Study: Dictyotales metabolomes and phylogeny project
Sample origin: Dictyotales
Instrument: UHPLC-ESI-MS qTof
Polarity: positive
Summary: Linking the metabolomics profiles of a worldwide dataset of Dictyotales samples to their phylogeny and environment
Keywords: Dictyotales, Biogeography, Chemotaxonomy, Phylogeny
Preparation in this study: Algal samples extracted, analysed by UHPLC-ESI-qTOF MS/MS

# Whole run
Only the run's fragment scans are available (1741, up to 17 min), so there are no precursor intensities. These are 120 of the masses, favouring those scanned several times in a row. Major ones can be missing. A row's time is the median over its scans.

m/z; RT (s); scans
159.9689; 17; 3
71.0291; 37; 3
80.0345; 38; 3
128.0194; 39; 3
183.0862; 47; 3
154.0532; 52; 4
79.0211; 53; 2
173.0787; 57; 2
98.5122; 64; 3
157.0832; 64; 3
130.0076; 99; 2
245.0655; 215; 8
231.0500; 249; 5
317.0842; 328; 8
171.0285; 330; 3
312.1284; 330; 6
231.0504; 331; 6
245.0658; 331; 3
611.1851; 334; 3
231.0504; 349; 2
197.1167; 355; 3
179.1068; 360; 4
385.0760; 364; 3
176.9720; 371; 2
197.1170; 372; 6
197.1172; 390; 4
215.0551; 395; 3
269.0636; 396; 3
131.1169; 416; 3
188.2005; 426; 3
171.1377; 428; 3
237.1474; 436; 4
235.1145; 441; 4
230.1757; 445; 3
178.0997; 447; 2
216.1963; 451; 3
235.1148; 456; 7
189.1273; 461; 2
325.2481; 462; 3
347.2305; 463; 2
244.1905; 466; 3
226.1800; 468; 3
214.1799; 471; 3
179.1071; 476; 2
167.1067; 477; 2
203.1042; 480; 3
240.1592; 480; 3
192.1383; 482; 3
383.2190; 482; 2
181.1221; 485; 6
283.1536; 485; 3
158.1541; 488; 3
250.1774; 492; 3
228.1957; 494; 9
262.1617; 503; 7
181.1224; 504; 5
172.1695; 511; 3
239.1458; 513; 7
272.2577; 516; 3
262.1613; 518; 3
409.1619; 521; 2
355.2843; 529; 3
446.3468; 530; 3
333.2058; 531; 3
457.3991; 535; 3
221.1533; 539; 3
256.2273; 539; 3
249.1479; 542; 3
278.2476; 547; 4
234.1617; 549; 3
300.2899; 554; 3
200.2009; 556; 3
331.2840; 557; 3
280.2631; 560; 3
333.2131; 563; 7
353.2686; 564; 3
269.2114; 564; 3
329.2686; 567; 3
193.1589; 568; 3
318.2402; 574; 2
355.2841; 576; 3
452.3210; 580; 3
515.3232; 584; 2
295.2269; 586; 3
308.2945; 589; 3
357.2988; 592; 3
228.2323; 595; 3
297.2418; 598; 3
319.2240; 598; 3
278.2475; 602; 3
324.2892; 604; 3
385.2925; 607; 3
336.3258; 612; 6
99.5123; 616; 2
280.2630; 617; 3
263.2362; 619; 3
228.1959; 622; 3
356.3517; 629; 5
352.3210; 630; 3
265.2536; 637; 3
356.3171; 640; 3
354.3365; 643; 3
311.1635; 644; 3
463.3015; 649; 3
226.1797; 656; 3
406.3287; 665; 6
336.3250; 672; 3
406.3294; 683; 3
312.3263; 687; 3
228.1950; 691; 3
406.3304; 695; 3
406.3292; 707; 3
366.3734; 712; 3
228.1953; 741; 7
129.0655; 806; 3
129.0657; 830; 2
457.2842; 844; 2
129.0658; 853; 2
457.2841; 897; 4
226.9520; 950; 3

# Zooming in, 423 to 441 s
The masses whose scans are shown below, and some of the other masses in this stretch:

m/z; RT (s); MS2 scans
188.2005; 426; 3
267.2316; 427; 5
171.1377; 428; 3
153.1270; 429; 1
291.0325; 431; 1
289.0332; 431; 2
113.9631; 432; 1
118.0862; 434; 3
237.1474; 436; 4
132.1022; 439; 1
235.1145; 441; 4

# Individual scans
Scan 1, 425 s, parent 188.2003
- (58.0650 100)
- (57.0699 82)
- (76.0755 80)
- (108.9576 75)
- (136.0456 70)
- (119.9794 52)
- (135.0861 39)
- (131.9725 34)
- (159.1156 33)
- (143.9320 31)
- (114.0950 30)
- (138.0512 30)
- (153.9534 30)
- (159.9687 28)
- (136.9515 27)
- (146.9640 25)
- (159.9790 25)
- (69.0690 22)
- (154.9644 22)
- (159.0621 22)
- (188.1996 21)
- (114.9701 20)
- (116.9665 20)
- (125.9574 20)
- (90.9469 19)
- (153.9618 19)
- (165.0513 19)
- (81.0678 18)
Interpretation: C11H26NO+; most likely C11H25NO as [M+H]+. No structure assigned. Much of the strong signal is not assigned to this ion.

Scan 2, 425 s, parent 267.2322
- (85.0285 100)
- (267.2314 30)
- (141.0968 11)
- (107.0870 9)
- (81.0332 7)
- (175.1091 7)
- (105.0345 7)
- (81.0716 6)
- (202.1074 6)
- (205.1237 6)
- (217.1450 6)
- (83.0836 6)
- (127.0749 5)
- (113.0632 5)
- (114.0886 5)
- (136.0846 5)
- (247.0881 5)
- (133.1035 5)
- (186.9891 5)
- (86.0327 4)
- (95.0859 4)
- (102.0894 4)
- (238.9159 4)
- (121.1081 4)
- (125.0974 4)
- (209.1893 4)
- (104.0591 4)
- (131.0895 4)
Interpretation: Ion formula probably C17H31O2+. Estimated probability 0.69.
Candidates for C17H30O2 [M+H]+, with the chance of each:
  32% Hydroprene, CCOC(=O)C=C(C)C=CCC(C)CCCC(C)C
  68% other
Peaks:
  267.2314 C17H31O2+ precursor
  209.1893 C14H25O+ (C3H6O lost)
  127.0749 C7H11O2+
  95.0859 C7H11+
  85.0285 C4H5O2+
  81.0332 C5H5O+

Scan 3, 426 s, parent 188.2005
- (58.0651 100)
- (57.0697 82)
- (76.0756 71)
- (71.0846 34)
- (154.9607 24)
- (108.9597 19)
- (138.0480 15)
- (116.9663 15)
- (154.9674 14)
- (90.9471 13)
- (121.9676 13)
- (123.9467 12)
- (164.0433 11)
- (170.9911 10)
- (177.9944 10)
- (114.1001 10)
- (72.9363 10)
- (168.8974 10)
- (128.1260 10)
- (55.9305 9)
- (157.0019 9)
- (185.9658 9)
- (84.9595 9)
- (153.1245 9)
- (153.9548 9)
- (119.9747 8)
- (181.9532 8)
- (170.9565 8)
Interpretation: C11H26NO+; most likely C11H25NO as [M+H]+. No structure assigned. Estimated probability 0.91. Class: Organonitrogen compounds.
Candidates for C11H25NO [M+H]+, with the chance of each:
  46% CCCCC(CC)COCCCN
  4% 3-(Octyloxy)propan-1-amine, CCCCCCCCOCCCN
  50% other
Peaks:
  76.0756 C3H10NO+
  71.0846 C5H11+
  58.0651 C3H8N+
  57.0697 C4H9+

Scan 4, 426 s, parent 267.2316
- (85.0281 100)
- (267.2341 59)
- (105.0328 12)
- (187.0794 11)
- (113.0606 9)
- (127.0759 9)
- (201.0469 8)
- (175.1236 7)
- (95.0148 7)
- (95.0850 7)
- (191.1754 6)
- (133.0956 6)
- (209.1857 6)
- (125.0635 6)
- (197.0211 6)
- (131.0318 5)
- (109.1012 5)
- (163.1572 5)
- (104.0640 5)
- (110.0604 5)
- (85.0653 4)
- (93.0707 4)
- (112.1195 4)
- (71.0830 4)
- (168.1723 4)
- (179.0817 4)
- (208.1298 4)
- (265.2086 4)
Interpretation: Formula candidates: C17H31O2+ 0.57. If C17H31O2+: fragment formulas: 127.0759 C7H11O2+, 113.0606 C6H9O2+, 109.1012 C8H13+, 95.0850 C7H11+, 93.0707 C7H9+, 85.0653 C5H9O+, 85.0281 C4H5O2+. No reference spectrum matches.

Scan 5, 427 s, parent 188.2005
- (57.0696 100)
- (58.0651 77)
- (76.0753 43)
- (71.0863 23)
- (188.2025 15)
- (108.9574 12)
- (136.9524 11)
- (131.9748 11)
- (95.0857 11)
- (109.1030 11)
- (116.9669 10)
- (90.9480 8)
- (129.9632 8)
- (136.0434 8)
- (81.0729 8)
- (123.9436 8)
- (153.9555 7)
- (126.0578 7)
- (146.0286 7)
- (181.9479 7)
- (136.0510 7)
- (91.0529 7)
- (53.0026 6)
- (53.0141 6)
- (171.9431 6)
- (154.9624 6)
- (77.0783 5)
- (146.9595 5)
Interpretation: C11H26NO+; most likely C11H25NO as [M+H]+. No structure assigned. Estimated probability 0.95.
Candidates for C11H25NO [M+H]+, with the chance of each:
  49% CCCCC(CC)COCCCN
  51% other
Peaks:
  188.2025 C11H26NO+ precursor
  95.0857 C7H11+
  76.0753 C3H10NO+
  71.0863 C5H11+
  58.0651 C3H8N+
  57.0696 C4H9+

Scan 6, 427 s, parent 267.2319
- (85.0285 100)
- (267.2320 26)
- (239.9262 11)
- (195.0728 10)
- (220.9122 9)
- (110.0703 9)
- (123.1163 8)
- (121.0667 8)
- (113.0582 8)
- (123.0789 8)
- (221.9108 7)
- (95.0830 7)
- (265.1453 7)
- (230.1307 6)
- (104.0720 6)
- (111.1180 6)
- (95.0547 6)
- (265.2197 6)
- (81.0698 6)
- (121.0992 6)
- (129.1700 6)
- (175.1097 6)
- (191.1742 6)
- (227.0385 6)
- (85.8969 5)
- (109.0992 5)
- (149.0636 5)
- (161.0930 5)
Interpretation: Ion formula probably C17H31O2+. Estimated probability 0.87. Class: Prenol lipids.
Candidates for C17H30O2 [M+H]+, with the chance of each:
  46% Hydroprene, CCOC(=O)C=C(C)C=CCC(C)CCCC(C)C
  3% 2-dodecyl-2,3-dihydropyran-6-one, CCCCCCCCCCCCC1CC=CC(=O)O1
  51% other
Peaks:
  267.2320 C17H31O2+ precursor
  123.1163 C9H15+
  85.0285 C4H5O2+
  81.0698 C6H9+

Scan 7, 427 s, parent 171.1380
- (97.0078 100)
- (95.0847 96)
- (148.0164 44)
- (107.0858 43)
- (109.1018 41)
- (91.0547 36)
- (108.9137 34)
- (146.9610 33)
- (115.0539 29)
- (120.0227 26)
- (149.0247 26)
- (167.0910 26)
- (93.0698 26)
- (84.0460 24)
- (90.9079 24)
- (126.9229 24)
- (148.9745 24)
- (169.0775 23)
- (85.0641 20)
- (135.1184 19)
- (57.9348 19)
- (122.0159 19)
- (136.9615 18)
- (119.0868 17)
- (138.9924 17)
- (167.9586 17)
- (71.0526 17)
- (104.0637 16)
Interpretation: C10H19O2+; most likely C10H18O2 as [M+H]+. No structure assigned. Much of the strong signal is not assigned to this ion.

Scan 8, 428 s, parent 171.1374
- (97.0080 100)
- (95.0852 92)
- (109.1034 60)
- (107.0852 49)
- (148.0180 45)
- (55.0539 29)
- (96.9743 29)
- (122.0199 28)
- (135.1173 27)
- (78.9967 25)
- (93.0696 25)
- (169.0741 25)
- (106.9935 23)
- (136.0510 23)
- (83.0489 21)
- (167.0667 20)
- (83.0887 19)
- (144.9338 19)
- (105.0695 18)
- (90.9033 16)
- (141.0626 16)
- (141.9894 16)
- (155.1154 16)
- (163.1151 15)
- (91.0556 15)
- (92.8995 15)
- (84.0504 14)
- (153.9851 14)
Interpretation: Ion formula probably C10H19O2+. Much of the strong signal is not assigned to this ion.

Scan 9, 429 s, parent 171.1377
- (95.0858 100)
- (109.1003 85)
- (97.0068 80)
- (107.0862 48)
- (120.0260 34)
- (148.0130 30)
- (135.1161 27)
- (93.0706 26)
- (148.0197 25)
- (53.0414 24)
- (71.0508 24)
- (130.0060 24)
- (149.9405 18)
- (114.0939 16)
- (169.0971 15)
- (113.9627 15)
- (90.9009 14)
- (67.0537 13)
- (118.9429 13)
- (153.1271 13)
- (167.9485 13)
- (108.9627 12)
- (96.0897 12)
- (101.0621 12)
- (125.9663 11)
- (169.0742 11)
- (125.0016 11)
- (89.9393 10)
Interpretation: C10H19O2+; most likely C10H18O2 as [M+H]+. No structure assigned. Much of the strong signal is not assigned to this ion.

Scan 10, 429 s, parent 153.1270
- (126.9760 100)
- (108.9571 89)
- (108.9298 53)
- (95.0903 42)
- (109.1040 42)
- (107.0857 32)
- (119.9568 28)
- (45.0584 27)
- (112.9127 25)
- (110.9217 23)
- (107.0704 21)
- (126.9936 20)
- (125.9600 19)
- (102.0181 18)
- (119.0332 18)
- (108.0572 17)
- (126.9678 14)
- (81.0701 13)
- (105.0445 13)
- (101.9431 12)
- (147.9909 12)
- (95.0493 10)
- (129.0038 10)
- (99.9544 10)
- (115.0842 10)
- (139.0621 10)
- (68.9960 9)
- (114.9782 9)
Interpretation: Ion formula probably C10H17O+. Much of the strong signal is not assigned to this ion.

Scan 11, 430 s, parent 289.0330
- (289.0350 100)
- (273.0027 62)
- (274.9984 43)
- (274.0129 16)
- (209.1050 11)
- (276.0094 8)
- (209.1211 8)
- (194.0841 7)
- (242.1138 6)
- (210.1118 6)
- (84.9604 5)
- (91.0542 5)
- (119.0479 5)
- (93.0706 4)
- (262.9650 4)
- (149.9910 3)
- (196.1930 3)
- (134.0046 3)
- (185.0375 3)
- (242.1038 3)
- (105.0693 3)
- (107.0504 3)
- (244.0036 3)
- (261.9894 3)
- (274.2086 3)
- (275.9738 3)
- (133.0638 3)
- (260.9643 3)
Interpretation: Ion formula probably C14H14BrN2+.

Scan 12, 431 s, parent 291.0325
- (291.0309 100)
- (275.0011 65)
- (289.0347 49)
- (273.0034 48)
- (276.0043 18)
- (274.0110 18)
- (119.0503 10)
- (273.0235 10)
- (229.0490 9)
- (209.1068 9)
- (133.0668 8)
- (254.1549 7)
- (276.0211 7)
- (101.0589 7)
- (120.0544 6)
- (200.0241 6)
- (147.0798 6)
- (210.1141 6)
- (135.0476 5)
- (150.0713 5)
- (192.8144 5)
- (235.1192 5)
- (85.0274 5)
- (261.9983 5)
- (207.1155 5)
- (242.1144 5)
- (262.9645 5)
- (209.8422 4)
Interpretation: Mass differences fit H2O to 273.0235. No confident formula. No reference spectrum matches.

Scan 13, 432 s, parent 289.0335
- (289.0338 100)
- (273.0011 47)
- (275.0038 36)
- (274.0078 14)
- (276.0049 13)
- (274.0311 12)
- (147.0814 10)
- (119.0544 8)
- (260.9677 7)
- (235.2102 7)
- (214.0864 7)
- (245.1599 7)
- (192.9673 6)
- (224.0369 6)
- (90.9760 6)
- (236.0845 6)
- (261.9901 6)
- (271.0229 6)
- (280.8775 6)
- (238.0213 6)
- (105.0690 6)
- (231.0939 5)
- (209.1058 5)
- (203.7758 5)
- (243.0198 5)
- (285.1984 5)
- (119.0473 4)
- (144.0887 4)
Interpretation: Mass differences fit H2O to 271.0229. No confident formula. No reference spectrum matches.

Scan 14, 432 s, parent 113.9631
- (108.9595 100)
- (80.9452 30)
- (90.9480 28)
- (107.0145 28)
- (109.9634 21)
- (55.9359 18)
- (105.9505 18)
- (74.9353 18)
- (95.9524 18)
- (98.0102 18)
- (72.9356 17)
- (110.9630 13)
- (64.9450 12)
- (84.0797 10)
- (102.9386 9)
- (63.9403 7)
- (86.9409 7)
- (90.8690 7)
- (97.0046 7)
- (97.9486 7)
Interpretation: Likely inorganic or metal-containing ion. Estimated probability 0.65.

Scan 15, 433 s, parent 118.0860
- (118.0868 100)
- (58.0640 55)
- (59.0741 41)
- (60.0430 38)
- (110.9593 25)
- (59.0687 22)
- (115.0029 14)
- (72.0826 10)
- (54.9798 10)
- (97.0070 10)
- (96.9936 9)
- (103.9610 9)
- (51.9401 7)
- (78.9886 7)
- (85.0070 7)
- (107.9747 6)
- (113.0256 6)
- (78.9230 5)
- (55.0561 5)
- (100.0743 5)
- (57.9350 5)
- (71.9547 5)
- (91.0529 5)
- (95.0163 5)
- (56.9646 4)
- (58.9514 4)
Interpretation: Composition C5H12NO2+; not identified further.

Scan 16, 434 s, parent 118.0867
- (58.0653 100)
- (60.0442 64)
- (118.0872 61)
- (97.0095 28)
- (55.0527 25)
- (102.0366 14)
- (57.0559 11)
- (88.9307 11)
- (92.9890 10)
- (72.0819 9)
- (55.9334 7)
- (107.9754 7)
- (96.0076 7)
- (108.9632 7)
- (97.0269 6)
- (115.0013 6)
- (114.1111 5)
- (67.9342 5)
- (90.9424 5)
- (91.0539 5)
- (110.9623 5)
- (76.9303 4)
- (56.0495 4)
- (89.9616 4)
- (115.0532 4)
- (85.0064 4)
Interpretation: Composition C5H12NO2+; not identified further. This scan alone may not settle the call. Estimated probability 0.97.
Peaks:
  118.0872 C5H12NO2+ precursor
  60.0442 C2H6NO+ (C3H6O lost)
  58.0653 C3H8N+ (C2H4O2 lost)

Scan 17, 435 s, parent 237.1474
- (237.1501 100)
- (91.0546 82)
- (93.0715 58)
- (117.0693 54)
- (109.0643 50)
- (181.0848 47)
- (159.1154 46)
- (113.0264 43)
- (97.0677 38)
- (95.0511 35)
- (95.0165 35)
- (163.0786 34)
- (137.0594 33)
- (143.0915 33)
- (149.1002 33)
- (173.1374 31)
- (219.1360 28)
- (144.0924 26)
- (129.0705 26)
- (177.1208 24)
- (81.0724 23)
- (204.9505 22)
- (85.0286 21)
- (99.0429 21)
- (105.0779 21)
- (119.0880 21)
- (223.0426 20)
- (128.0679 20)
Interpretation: Composition C14H21O3+; not identified further. Much of the strong signal is not assigned to this ion.

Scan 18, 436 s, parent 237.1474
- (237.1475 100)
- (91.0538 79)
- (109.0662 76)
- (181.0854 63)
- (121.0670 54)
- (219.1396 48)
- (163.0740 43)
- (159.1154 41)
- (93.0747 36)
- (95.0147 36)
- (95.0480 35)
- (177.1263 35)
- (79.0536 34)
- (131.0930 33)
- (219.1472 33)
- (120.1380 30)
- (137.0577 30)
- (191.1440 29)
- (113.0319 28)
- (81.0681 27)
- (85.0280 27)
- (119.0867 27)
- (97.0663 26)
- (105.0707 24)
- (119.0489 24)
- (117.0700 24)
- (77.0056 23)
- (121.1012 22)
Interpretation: Composition C14H21O3+; not identified further.

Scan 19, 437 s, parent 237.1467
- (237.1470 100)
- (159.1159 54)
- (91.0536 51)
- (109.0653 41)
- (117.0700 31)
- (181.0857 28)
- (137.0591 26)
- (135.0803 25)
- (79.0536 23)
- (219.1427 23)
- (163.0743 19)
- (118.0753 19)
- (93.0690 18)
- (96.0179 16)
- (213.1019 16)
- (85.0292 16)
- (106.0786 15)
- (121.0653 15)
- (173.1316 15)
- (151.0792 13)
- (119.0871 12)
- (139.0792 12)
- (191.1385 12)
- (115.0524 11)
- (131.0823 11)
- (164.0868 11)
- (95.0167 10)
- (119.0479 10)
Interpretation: Ion formula probably C14H21O3+. This scan alone may not settle the call. Estimated probability 0.85.
Peaks:
  237.1470 C14H21O3+ precursor
  181.0857 C10H13O3+ (C4H8 lost)
  173.1316 C13H17+ (CH2O2 + H2O lost)
  163.0743 C10H11O2+ (C4H10O lost)
  159.1159 C12H15+ (C2H6O3 lost)
  137.0591 C8H9O2+
  135.0803 C9H11O+
  121.0653 C8H9O+
  117.0700 C9H9+
  109.0653 C7H9O+
  106.0786 C8H10+•
  93.0690 C7H9+
  91.0536 C7H7+
  85.0292 C4H5O2+
  79.0536 C6H7+

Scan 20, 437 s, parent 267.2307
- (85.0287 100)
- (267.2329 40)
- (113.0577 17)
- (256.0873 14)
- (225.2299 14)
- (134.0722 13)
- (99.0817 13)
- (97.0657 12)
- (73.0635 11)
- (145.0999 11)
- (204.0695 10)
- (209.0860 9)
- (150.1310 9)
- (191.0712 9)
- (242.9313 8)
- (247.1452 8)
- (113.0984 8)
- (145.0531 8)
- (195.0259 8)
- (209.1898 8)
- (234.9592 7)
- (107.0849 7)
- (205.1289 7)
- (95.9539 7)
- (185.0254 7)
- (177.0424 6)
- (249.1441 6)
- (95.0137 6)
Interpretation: Ion formula probably C17H31O2+. Estimated probability 0.87.
Peaks:
  267.2329 C17H31O2+ precursor
  209.1898 C14H25O+ (C3H6O lost)
  107.0849 C8H11+
  97.0657 C6H9O+
  85.0287 C4H5O2+

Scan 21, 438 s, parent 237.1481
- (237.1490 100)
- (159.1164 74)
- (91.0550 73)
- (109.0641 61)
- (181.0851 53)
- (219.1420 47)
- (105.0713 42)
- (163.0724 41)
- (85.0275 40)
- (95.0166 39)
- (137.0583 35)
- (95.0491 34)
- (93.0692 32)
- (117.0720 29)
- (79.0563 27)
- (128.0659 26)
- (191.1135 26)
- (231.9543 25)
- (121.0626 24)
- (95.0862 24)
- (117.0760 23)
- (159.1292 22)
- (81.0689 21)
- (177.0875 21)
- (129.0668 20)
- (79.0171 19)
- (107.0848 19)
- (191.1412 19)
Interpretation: Composition C14H21O3+; not identified further.

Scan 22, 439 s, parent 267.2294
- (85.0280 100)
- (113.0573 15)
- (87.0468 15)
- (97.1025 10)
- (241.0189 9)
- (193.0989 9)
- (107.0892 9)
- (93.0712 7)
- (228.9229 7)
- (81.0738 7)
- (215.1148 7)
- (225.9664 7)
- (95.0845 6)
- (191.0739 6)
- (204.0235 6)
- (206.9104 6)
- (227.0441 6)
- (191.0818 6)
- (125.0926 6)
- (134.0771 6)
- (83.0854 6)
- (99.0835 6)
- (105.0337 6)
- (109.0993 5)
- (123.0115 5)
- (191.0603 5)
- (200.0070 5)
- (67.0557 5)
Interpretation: No confident formula. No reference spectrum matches.

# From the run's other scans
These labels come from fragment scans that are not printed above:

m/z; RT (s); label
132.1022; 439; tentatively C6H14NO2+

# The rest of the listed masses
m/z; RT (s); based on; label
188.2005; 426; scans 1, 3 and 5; probably C11H25NO [M+H]+ (the spectrum may be mixed)
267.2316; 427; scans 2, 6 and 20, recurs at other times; tentatively C17H31O2+ (perhaps background, or a peak's tail)
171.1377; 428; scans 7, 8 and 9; probably C10H18O2 [M+H]+ (the spectrum may be mixed)
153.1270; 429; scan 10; tentatively C10H17O+ (the spectrum may be mixed)
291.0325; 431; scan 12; unknown
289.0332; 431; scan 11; tentatively C14H14BrN2+
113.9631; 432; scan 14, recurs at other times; probably an inorganic or metal-containing ion (perhaps background, or a peak's tail)
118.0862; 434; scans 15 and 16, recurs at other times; probably C5H12NO2+ (perhaps background, or a peak's tail)
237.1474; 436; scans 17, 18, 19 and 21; probably C14H21O3+ (the spectrum may be mixed)
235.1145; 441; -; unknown